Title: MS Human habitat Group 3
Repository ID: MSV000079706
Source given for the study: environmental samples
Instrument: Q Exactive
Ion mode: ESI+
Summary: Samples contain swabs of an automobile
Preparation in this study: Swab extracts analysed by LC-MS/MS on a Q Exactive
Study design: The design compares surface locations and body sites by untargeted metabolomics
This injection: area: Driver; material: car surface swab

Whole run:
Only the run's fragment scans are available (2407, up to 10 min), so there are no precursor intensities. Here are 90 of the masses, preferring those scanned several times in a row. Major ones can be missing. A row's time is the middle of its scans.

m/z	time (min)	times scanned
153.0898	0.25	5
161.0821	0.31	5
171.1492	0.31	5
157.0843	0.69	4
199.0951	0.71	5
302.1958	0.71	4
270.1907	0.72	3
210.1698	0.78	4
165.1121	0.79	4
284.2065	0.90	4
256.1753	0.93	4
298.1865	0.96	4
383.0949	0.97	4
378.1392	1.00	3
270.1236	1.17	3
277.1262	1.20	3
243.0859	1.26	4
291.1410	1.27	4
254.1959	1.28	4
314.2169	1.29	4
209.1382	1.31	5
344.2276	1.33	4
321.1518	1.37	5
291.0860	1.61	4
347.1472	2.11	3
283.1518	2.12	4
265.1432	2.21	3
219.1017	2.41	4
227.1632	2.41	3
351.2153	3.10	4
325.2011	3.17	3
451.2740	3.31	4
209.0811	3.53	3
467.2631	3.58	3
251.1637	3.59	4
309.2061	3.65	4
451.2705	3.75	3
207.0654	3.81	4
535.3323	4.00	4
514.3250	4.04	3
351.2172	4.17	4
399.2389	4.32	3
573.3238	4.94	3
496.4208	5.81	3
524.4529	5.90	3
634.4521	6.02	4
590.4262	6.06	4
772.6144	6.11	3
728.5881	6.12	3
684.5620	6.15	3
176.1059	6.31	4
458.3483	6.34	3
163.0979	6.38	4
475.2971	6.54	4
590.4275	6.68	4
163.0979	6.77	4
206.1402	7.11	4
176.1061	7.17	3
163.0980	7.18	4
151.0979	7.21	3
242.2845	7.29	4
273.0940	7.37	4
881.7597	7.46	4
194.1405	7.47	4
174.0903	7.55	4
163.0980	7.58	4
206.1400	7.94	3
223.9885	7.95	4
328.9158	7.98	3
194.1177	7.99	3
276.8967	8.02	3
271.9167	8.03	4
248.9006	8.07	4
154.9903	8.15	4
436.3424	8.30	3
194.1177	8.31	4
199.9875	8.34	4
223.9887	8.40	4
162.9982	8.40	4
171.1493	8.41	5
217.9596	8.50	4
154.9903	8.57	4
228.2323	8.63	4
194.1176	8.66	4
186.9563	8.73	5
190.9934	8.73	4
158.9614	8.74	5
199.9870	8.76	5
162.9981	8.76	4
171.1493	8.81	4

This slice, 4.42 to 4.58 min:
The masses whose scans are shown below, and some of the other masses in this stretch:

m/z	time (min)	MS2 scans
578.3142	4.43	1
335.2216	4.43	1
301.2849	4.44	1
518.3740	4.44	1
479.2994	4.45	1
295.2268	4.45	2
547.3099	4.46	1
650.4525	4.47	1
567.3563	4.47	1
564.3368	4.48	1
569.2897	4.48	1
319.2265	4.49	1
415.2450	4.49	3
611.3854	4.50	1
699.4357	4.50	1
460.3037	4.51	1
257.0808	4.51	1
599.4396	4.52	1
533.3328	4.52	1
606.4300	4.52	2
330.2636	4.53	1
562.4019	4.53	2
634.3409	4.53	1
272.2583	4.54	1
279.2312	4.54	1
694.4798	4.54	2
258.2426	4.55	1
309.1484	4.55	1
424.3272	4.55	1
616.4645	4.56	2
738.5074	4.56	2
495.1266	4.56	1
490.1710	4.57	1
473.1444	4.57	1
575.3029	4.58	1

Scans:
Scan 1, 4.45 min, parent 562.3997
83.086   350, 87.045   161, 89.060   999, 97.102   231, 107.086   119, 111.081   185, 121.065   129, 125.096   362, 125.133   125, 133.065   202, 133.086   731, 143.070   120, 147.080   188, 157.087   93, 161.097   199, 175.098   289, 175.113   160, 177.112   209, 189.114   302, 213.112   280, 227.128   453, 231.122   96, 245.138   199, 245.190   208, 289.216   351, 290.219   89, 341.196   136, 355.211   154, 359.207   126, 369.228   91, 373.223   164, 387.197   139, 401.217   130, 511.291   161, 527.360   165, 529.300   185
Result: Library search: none. No confident formula. Low-mass fragments fit 143.070 C7H11O3+, 133.086 C6H13O3+, 125.133 C9H17+, 125.096 C8H13O+, 121.065 C8H9O+, 111.081 C7H11O+, 107.086 C8H11+, 97.102 C7H13+, 89.060 C4H9O2+, 87.045 C4H7O2+, 83.086 C6H11+. Often a marker: 133.086 (polyethylene glycol unit), 89.060 (polyethylene glycol unit); isomers are possible.

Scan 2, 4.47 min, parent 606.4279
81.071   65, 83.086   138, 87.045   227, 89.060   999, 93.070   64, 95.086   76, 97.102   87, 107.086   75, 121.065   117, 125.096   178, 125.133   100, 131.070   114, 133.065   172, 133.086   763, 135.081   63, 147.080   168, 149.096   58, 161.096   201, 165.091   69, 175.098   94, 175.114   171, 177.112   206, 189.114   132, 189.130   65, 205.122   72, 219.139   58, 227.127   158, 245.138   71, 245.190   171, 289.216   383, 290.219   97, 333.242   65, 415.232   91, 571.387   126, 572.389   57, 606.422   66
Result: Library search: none. No confident formula. Low-mass fragments fit 133.086 C6H13O3+, 131.070 C6H11O3+, 125.133 C9H17+, 125.096 C8H13O+, 121.065 C8H9O+, 107.086 C8H11+, 97.102 C7H13+, 95.086 C7H11+, 93.070 C7H9+, 89.060 C4H9O2+, 87.045 C4H7O2+, 83.086 C6H11+, 81.071 C6H9+. Often a marker: 133.086 (polyethylene glycol unit), 89.060 (polyethylene glycol unit); isomers are possible.

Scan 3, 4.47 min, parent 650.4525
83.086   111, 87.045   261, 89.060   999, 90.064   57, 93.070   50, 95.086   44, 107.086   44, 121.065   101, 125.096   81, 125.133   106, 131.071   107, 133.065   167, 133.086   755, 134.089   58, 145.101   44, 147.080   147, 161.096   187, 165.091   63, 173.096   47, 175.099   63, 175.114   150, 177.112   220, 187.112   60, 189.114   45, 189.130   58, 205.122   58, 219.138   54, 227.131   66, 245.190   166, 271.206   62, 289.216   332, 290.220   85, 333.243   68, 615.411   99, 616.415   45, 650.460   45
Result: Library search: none. No confident formula. Low-mass fragments fit 133.086 C6H13O3+, 131.071 C6H11O3+, 125.133 C9H17+, 125.096 C8H13O+, 121.065 C8H9O+, 93.070 C7H9+, 89.060 C4H9O2+, 87.045 C4H7O2+, 83.086 C6H11+. Often a marker: 133.086 (polyethylene glycol unit), 89.060 (polyethylene glycol unit); isomers are possible.

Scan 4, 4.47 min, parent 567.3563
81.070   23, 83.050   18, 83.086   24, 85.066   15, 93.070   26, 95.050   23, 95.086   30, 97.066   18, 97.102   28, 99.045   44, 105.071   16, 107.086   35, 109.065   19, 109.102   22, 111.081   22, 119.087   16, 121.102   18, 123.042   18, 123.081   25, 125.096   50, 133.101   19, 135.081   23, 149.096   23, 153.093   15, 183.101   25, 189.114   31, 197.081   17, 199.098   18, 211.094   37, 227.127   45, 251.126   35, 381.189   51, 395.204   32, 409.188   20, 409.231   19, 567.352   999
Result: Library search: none. No confident formula. Low-mass fragments fit 133.101 C10H13+, 125.096 C8H13O+, 123.081 C8H11O+, 121.102 C9H13+, 111.081 C7H11O+, 109.102 C8H13+, 109.065 C7H9O+, 107.086 C8H11+, 99.045 C5H7O2+, 97.102 C7H13+, 95.086 C7H11+, 95.050 C6H7O+, 93.070 C7H9+, 83.086 C6H11+, 83.050 C5H7O+, 81.070 C6H9+.

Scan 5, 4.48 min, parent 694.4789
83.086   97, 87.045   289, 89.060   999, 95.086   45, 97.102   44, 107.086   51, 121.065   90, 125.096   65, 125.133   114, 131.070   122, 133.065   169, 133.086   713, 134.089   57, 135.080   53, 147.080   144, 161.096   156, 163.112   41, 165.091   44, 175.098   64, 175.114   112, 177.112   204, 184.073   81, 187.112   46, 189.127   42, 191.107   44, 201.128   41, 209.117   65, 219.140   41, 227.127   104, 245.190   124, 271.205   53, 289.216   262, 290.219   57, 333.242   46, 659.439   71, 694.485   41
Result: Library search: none. No confident formula. Low-mass fragments fit 133.086 C6H13O3+, 131.070 C6H11O3+, 125.133 C9H17+, 125.096 C8H13O+, 121.065 C8H9O+, 107.086 C8H11+, 89.060 C4H9O2+, 87.045 C4H7O2+, 83.086 C6H11+. Often a marker: 133.086 (polyethylene glycol unit), 89.060 (polyethylene glycol unit); isomers are possible.

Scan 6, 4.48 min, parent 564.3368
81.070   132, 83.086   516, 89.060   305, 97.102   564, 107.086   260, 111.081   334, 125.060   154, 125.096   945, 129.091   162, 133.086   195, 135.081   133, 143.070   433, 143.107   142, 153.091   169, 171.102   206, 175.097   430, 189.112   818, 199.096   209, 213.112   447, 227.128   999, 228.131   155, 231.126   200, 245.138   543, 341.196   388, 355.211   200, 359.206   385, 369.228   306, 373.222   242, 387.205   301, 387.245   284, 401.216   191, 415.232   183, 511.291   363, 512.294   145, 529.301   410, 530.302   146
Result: Composition C27H50NO11+; not identified further.
Annotated peaks:
- 529.301 C27H45O10+ (loss of H2O + NH3)
- 511.291 C27H43O9+ (loss of 2 H2O + NH3)
- 415.232 C21H35O8+
- 401.216 C20H33O8+
- 373.222 C19H33O7+
- 369.228 C20H33O6+
- 359.206 C18H31O7+
- 355.211 C19H31O6+
- 341.196 C18H29O6+
- 245.138 C12H21O5+
- 231.126 C14H17NO2+•
- 227.128 C12H19O4+
- 213.112 C11H17O4+
- 199.096 C10H15O4+
- 189.112 C9H17O4+
- 175.097 C8H15O4+
- 171.102 C9H15O3+
- 153.091 C9H13O2+
- 143.107 C8H15O2+
- 143.070 C7H11O3+
- 133.086 C6H13O3+
- 129.091 C7H13O2+
- 125.096 C8H13O+
- 125.060 C7H9O2+
- 111.081 C7H11O+
- 107.086 C8H11+
- 97.102 C7H13+
- 89.060 C4H9O2+
- 83.086 C6H11+
- 81.070 C6H9+

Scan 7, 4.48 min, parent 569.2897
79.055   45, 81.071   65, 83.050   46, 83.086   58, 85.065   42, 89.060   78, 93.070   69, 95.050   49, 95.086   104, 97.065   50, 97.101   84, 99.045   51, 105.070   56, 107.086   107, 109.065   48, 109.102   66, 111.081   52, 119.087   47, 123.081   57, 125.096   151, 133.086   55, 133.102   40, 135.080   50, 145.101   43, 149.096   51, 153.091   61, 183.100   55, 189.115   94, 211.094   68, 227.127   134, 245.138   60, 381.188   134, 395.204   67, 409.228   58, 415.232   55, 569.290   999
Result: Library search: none. No confident formula. Low-mass fragments fit 149.096 C10H13O+, 145.101 C11H13+, 133.102 C10H13+, 133.086 C6H13O3+, 125.096 C8H13O+, 123.081 C8H11O+, 111.081 C7H11O+, 109.102 C8H13+, 109.065 C7H9O+, 107.086 C8H11+, 105.070 C8H9+, 99.045 C5H7O2+, 97.101 C7H13+, 97.065 C6H9O+, 95.086 C7H11+, 95.050 C6H7O+, 93.070 C7H9+, 89.060 C4H9O2+, 85.065 C5H9O+, 83.086 C6H11+, 83.050 C5H7O+, 81.071 C6H9+, 79.055 C6H7+. Often a marker: 133.086 (polyethylene glycol unit), 89.060 (polyethylene glycol unit); isomers are possible.

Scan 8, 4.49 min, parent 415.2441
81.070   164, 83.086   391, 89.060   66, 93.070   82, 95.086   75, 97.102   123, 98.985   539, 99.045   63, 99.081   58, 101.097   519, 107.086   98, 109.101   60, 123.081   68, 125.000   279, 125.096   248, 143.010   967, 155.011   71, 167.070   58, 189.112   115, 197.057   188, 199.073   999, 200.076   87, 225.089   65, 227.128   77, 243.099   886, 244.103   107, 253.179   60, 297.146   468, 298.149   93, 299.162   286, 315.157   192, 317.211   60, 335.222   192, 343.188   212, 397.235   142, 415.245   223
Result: Level 3: C18H39O8P | [M+H]+ | CCCCOCCOP(=O)(OCCOCCCC)OCCOCCC(C)O or isomer.
Annotated peaks:
- 415.245 precursor
- 397.235 C18H38O7P+ (loss of H2O)
- 343.188 C14H32O7P+ (loss of C4H8O)
- 315.157 C12H28O7P+
- 299.162 C12H28O6P+
- 297.146 C12H26O6P+
- 243.099 C8H20O6P+
- 225.089 C8H18O5P+
- 199.073 C6H16O5P+
- 197.057 C6H14O5P+
- 155.011 C3H8O5P+
- 143.010 C2H8O5P+
- 125.000 C2H6O4P+
- 101.097 C6H13O+
- 99.081 C6H11O+
- 98.985 H4O4P+
- 89.060 C4H9O2+
- 83.086 C6H11+
- 81.070 C6H9+

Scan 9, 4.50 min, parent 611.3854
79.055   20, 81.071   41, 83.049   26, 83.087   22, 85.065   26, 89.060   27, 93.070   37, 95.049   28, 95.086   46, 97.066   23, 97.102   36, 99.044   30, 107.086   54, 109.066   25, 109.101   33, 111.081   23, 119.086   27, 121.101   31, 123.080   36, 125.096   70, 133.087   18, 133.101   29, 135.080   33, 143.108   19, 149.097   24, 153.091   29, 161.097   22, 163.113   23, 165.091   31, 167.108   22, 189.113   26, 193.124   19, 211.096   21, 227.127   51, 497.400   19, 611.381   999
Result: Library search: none. No confident formula. Low-mass fragments fit 143.108 C8H15O2+, 133.101 C10H13+, 133.087 C6H13O3+, 125.096 C8H13O+, 123.080 C8H11O+, 121.101 C9H13+, 119.086 C9H11+, 109.101 C8H13+, 109.066 C7H9O+, 107.086 C8H11+, 99.044 C5H7O2+, 97.102 C7H13+, 95.086 C7H11+, 95.049 C6H7O+, 93.070 C7H9+, 89.060 C4H9O2+, 85.065 C5H9O+, 83.049 C5H7O+, 81.071 C6H9+. Often a marker: 133.087 (polyethylene glycol unit), 89.060 (polyethylene glycol unit); isomers are possible.

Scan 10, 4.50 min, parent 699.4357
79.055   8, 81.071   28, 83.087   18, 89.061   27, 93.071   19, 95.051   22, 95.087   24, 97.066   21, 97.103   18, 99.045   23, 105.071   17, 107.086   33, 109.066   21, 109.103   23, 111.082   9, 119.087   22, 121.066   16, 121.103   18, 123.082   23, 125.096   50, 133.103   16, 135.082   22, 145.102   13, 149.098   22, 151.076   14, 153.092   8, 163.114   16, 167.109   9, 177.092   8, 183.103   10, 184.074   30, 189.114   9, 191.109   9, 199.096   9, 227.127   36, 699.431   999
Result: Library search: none. No confident formula. Low-mass fragments fit 151.076 C9H11O2+, 145.102 C11H13+, 125.096 C8H13O+, 107.086 C8H11+, 81.071 C6H9+.

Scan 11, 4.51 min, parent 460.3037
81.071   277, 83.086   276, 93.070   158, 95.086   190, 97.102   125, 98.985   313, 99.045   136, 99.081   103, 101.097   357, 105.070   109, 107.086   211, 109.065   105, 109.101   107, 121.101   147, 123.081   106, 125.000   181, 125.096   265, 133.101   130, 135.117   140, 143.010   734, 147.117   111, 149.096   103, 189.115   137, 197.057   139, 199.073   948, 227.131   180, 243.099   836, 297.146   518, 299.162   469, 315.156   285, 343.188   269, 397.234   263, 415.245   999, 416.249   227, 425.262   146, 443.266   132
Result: C20H47NO8P+; most likely C20H43O8P as [M+NH4]+. No structure assigned.
Annotated peaks:
- 415.245 C18H40O8P+ (loss of C2H7N)
- 397.234 C18H38O7P+
- 343.188 C14H32O7P+
- 315.156 C12H28O7P+
- 299.162 C12H28O6P+
- 243.099 C8H20O6P+
- 199.073 C6H16O5P+
- 197.057 C6H14O5P+
- 189.115 C12H15NO+•
- 149.096 C10H13O+
- 147.117 C11H15+
- 143.010 C2H8O5P+
- 135.117 C10H15+
- 133.101 C10H13+
- 125.096 C8H13O+
- 125.000 C2H6O4P+
- 123.081 C8H11O+
- 121.101 C9H13+
- 109.101 C8H13+
- 109.065 C7H9O+
- 107.086 C8H11+
- 105.070 C8H9+
- 101.097 C6H13O+
- 99.081 C6H11O+
- 99.045 C5H7O2+
- 98.985 H4O4P+
- 97.102 C7H13+
- 95.086 C7H11+
- 93.070 C7H9+
- 83.086 C6H11+
- 81.071 C6H9+

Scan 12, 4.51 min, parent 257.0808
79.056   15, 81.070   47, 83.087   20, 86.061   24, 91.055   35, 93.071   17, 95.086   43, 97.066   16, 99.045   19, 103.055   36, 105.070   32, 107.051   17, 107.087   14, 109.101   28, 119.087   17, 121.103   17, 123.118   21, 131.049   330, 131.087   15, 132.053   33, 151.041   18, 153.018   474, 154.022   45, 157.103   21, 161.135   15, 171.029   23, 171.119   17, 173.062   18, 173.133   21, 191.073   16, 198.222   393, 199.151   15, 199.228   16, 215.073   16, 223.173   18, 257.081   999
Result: C15H13O4+; most likely C15H12O4 as [M+H]+. No structure assigned.
Annotated peaks:
- 257.081 precursor
- 153.018 C7H5O4+
- 131.049 C9H7O+
- 105.070 C8H9+
- 103.055 C8H7+
- 91.055 C7H7+
Possible structures for C15H12O4 [M+H]+ (probability):
- Pinocembrin, O=C1CC(c2ccccc2)Oc2cc(O)cc(O)c21 46%
- Pinocembrin chalcone, O=C(C=Cc1ccccc1)c1c(O)cc(O)cc1O 8%
- something else 46%

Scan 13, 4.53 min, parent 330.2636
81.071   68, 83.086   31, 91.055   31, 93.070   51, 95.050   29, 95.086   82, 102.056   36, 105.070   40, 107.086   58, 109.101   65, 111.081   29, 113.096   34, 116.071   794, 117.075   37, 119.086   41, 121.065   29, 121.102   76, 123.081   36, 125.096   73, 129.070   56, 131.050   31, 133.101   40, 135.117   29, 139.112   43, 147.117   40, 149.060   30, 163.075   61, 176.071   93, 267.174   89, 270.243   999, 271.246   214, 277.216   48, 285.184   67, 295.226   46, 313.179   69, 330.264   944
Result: C18H36NO4+; most likely C18H35NO4 as [M+H]+. No structure assigned.
Annotated peaks:
- 330.264 precursor
- 295.226 C18H31O3+ (loss of H2O + NH3)
- 277.216 C18H29O2+ (loss of 2 H2O + NH3)
- 270.243 C16H32NO2+ (loss of C2H4O2)
- 163.075 C10H11O2+
- 139.112 C9H15O+
- 133.101 C10H13+
- 129.070 C10H9+
- 125.096 C8H13O+
- 121.102 C9H13+
- 119.086 C9H11+
- 116.071 C5H10NO2+
- 109.101 C8H13+
- 107.086 C8H11+
- 105.070 C8H9+
- 95.086 C7H11+
- 93.070 C7H9+
- 81.071 C6H9+
Possible structures for C18H35NO4 [M+H]+ (probability):
- CCCCCCCCCCCCNC(C(=O)O)C(C)OC(C)=O 22%
- 3-[2-carboxyethyl(dodecyl)amino]propanoic acid, CCCCCCCCCCCCN(CCC(=O)O)CCC(=O)O 9%
- something else 69%

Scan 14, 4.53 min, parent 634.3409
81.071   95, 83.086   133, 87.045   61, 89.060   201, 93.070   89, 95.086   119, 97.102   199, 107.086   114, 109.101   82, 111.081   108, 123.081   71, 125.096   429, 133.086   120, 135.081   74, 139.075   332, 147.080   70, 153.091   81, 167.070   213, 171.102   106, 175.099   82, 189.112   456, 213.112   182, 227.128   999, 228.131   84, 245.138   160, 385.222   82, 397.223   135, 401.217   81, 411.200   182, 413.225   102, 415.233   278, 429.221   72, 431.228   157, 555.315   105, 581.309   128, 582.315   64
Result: Tentative composition C30H52NO13+.
Annotated peaks:
- 582.315 C26H48NO13+ (loss of C4H4)
- 555.315 C29H47O10+ (loss of CH5NO3)
- 431.228 C21H35O9+
- 415.233 C21H35O8+
- 411.200 C21H31O8+
- 401.217 C20H33O8+
- 397.223 C21H33O7+
- 385.222 C20H33O7+
- 245.138 C12H21O5+
- 227.128 C12H19O4+
- 213.112 C11H17O4+
- 189.112 C9H17O4+
- 171.102 C9H15O3+
- 167.070 C9H11O3+
- 153.091 C9H13O2+
- 147.080 C10H11O+
- 139.075 C8H11O2+
- 133.086 C6H13O3+
- 125.096 C8H13O+
- 123.081 C8H11O+
- 111.081 C7H11O+
- 109.101 C8H13+
- 107.086 C8H11+
- 97.102 C7H13+
- 95.086 C7H11+
- 93.070 C7H9+
- 89.060 C4H9O2+
- 87.045 C4H7O2+
- 83.086 C6H11+
- 81.071 C6H9+

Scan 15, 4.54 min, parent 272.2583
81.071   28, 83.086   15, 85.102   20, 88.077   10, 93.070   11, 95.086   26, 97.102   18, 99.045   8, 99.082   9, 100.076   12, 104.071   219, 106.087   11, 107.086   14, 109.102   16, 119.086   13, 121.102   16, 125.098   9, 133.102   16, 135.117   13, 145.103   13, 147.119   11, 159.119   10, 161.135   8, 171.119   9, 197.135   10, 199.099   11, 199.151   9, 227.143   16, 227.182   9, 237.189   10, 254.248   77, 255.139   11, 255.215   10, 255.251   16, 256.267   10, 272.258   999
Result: Composition C16H34NO2+; not identified further.
Annotated peaks:
- 272.258 precursor
- 254.248 C16H32NO+ (loss of H2O)
- 135.117 C10H15+
- 133.102 C10H13+
- 121.102 C9H13+
- 119.086 C9H11+
- 109.102 C8H13+
- 107.086 C8H11+
- 106.087 C4H12NO2+
- 104.071 C4H10NO2+
- 100.076 C5H10NO+
- 97.102 C7H13+
- 95.086 C7H11+
- 93.070 C7H9+
- 85.102 C6H13+
- 83.086 C6H11+
- 81.071 C6H9+

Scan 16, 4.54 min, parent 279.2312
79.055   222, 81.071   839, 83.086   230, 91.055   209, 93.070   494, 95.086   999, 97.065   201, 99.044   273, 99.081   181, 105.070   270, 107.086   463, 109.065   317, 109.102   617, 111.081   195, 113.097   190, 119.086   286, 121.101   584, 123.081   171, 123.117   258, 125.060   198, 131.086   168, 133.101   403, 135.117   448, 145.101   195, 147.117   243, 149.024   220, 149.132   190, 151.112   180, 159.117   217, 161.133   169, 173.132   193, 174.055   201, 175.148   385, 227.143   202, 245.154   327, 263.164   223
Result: Likely the lipid FA 18:3 (C18H30O2, [M+H]+).
Annotated peaks:
- 175.148 C13H19+
- 161.133 C12H17+
- 151.112 C10H15O+
- 149.132 C11H17+
- 147.117 C11H15+
- 145.101 C11H13+
- 135.117 C10H15+
- 133.101 C10H13+
- 131.086 C10H11+
- 125.060 C7H9O2+
- 123.117 C9H15+
- 123.081 C8H11O+
- 121.101 C9H13+
- 119.086 C9H11+
- 113.097 C7H13O+
- 111.081 C7H11O+
- 109.102 C8H13+
- 109.065 C7H9O+
- 107.086 C8H11+
- 105.070 C8H9+
- 99.081 C6H11O+
- 99.044 C5H7O2+
- 97.065 C6H9O+
- 95.086 C7H11+
- 93.070 C7H9+
- 91.055 C7H7+
- 83.086 C6H11+
- 81.071 C6H9+
- 79.055 C6H7+

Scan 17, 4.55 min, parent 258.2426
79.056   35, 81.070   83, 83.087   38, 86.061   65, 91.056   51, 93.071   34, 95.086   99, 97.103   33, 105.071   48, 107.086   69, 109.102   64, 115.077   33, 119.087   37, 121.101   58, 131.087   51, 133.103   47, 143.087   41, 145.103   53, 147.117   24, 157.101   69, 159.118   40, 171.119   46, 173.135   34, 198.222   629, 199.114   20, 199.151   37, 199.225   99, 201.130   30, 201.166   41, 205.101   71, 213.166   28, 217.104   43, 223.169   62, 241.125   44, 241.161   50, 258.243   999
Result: C15H32NO2+; most likely C15H31NO2 as [M+H]+. No structure assigned.
Annotated peaks:
- 258.243 precursor
- 198.222 C13H28N+ (loss of C2H4O2)
- 121.101 C9H13+
- 109.102 C8H13+
- 107.086 C8H11+
- 95.086 C7H11+
- 86.061 C4H8NO+
- 81.070 C6H9+
Possible structures for C15H31NO2 [M+H]+ (probability):
- 3-(dodecylamino)propanoic acid, CCCCCCCCCCCCNCCC(=O)O 12%
- something else 88%

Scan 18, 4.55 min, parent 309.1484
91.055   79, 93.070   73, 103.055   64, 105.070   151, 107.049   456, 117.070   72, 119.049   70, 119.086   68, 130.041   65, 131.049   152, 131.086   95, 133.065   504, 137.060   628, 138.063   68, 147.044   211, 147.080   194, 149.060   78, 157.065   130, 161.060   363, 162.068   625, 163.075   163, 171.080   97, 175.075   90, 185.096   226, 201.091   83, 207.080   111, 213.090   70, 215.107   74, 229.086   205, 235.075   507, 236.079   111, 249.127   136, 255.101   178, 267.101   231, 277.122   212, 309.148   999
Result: Composition C20H21O3+; not identified further.
Annotated peaks:
- 309.148 precursor
- 277.122 C19H17O2+ (loss of CH4O)
- 267.101 C17H15O3+ (loss of C3H6)
- 255.101 C16H15O3+ (loss of C4H6)
- 249.127 C18H17O+ (loss of C2H4O2)
- 235.075 C16H11O2+ (loss of C4H10O)
- 229.086 C14H13O3+ (loss of C6H8)
- 215.107 C14H15O2+ (loss of C6H6O)
- 213.090 C14H13O2+ (loss of C6H8O)
- 207.080 C15H11O+
- 201.091 C13H13O2+
- 185.096 C13H13O+
- 175.075 C11H11O2+
- 171.080 C12H11O+
- 163.075 C10H11O2+
- 162.068 C10H10O2+•
- 161.060 C10H9O2+
- 157.065 C11H9O+
- 149.060 C9H9O2+
- 147.080 C10H11O+
- 147.044 C9H7O2+
- 137.060 C8H9O2+
- 133.065 C9H9O+
- 131.086 C10H11+
- 131.049 C9H7O+
- 130.041 C9H6O+•
- 119.086 C9H11+
- 119.049 C8H7O+
- 117.070 C9H9+
- 107.049 C7H7O+
- 105.070 C8H9+
- 103.055 C8H7+
- 93.070 C7H9+
- 91.055 C7H7+

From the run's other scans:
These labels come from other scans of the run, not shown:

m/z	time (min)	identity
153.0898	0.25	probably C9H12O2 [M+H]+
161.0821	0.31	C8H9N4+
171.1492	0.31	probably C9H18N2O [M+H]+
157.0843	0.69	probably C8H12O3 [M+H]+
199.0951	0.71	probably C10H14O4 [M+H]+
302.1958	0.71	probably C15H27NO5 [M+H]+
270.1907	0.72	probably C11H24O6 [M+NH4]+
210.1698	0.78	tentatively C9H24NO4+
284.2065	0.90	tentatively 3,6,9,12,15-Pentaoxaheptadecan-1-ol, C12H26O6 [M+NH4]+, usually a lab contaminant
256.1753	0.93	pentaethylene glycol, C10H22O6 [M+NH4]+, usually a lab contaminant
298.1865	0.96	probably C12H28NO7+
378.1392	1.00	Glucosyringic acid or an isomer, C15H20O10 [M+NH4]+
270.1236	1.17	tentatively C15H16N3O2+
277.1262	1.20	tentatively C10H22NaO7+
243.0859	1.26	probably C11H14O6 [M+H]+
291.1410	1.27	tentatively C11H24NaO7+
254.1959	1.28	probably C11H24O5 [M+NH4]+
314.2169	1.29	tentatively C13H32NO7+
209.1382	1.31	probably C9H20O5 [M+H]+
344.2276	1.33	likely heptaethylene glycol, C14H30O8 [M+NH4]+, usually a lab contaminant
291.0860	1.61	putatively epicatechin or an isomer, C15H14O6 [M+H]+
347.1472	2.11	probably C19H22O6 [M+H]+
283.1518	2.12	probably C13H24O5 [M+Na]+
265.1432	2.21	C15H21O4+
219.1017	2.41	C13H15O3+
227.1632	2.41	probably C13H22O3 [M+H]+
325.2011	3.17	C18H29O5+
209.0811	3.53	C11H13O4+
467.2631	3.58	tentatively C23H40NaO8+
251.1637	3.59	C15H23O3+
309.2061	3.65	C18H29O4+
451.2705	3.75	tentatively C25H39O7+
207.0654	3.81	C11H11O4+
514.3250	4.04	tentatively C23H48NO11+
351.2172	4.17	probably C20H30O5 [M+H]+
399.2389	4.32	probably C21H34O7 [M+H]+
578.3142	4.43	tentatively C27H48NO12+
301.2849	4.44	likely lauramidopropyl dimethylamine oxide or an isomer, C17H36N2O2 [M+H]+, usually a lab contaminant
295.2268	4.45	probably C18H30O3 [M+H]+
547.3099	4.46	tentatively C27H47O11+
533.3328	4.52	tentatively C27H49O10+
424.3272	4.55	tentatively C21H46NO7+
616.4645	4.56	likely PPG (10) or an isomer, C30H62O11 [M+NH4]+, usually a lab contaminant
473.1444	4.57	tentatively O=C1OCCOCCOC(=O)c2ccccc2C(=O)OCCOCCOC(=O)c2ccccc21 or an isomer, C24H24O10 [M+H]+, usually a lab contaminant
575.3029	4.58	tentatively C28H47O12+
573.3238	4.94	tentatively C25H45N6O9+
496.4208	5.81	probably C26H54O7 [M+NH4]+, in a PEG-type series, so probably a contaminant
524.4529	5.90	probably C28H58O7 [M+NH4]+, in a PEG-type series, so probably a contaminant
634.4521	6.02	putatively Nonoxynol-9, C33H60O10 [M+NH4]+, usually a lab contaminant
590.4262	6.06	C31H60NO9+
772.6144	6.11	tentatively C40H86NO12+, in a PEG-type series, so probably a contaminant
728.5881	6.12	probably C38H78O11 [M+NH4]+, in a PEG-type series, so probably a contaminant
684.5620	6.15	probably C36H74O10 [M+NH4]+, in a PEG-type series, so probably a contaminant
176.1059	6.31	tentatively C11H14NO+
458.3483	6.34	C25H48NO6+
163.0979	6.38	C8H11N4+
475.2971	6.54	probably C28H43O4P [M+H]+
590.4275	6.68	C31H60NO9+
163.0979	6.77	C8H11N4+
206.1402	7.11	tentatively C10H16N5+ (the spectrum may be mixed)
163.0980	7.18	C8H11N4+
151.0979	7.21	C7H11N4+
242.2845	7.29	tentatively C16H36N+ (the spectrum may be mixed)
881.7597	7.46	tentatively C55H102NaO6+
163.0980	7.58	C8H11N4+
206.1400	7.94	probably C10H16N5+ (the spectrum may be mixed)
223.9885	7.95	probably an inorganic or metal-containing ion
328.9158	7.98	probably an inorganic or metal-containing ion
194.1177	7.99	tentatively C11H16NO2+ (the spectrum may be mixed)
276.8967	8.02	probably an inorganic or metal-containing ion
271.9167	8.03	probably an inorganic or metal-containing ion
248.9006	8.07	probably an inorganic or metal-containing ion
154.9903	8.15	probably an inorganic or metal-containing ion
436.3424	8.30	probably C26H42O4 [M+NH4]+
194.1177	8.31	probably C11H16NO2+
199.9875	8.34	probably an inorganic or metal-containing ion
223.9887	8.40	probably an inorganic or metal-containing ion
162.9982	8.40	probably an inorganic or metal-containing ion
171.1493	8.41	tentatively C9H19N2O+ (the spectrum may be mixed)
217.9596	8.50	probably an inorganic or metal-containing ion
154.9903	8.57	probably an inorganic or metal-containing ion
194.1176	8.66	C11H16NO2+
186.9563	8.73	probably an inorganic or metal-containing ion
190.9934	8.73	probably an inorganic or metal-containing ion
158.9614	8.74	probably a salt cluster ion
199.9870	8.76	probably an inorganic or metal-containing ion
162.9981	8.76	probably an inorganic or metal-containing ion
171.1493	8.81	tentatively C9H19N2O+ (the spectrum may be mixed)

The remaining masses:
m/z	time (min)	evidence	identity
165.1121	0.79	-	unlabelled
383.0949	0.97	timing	probably [M+Na]+ of the molecule that gives 378.1392 (Glucosyringic acid or an isomer)
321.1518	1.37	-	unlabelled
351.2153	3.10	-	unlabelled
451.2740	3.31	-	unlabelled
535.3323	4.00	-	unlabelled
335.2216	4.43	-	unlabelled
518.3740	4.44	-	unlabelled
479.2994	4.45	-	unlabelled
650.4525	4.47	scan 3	unlabelled
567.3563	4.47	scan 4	unlabelled
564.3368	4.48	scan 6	C27H50NO11+
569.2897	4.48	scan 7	unlabelled
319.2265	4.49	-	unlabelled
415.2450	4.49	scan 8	tentatively CCCCOCCOP(=O)(OCCOCCCC)OCCOCCC(C)O or an isomer, C18H39O8P [M+H]+, usually a lab contaminant
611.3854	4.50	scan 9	unlabelled
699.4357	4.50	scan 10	unlabelled
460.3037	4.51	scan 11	probably C20H43O8P [M+NH4]+
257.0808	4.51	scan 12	probably C15H12O4 [M+H]+
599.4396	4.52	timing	probably [M+H]+ of the molecule that gives 616.4645 (likely PPG (10) or an isomer), usually a lab contaminant
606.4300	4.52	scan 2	unlabelled
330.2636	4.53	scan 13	probably C18H35NO4 [M+H]+
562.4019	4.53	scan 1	unlabelled
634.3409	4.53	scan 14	tentatively C30H52NO13+
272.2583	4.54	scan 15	C16H34NO2+
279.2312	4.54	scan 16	likely FA 18:3, C18H30O2 [M+H]+
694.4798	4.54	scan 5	unlabelled
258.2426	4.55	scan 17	probably C15H31NO2 [M+H]+
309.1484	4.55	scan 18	C20H21O3+
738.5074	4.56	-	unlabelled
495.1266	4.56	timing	probably [M+Na]+ of the molecule that gives 473.1444 (C24H24O10), usually a lab contaminant
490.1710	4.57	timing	probably [M+NH4]+ of the molecule that gives 473.1444 (C24H24O10), usually a lab contaminant
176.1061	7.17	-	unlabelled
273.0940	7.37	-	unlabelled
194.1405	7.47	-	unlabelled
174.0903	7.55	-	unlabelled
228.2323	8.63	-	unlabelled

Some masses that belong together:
- At 1.00 min, 2 masses probably come from one molecule, Glucosyringic acid or an isomer (C15H20O10): 378.1392 [M+NH4]+ and 383.0949 [M+Na]+.
- At 4.56 min, 2 masses probably come from one molecule, likely PPG (10) or an isomer (C30H62O11), usually a lab contaminant: 616.4645 [M+NH4]+ and 599.4396 [M+H]+.
- At 4.57 min, 3 masses probably come from one molecule, tentatively O=C1OCCOCCOC(=O)c2ccccc2C(=O)OCCOCCOC(=O)c2ccccc21 or an isomer (C24H24O10), usually a lab contaminant: 473.1444 [M+H]+, 495.1266 [M+Na]+ and 490.1710 [M+NH4]+.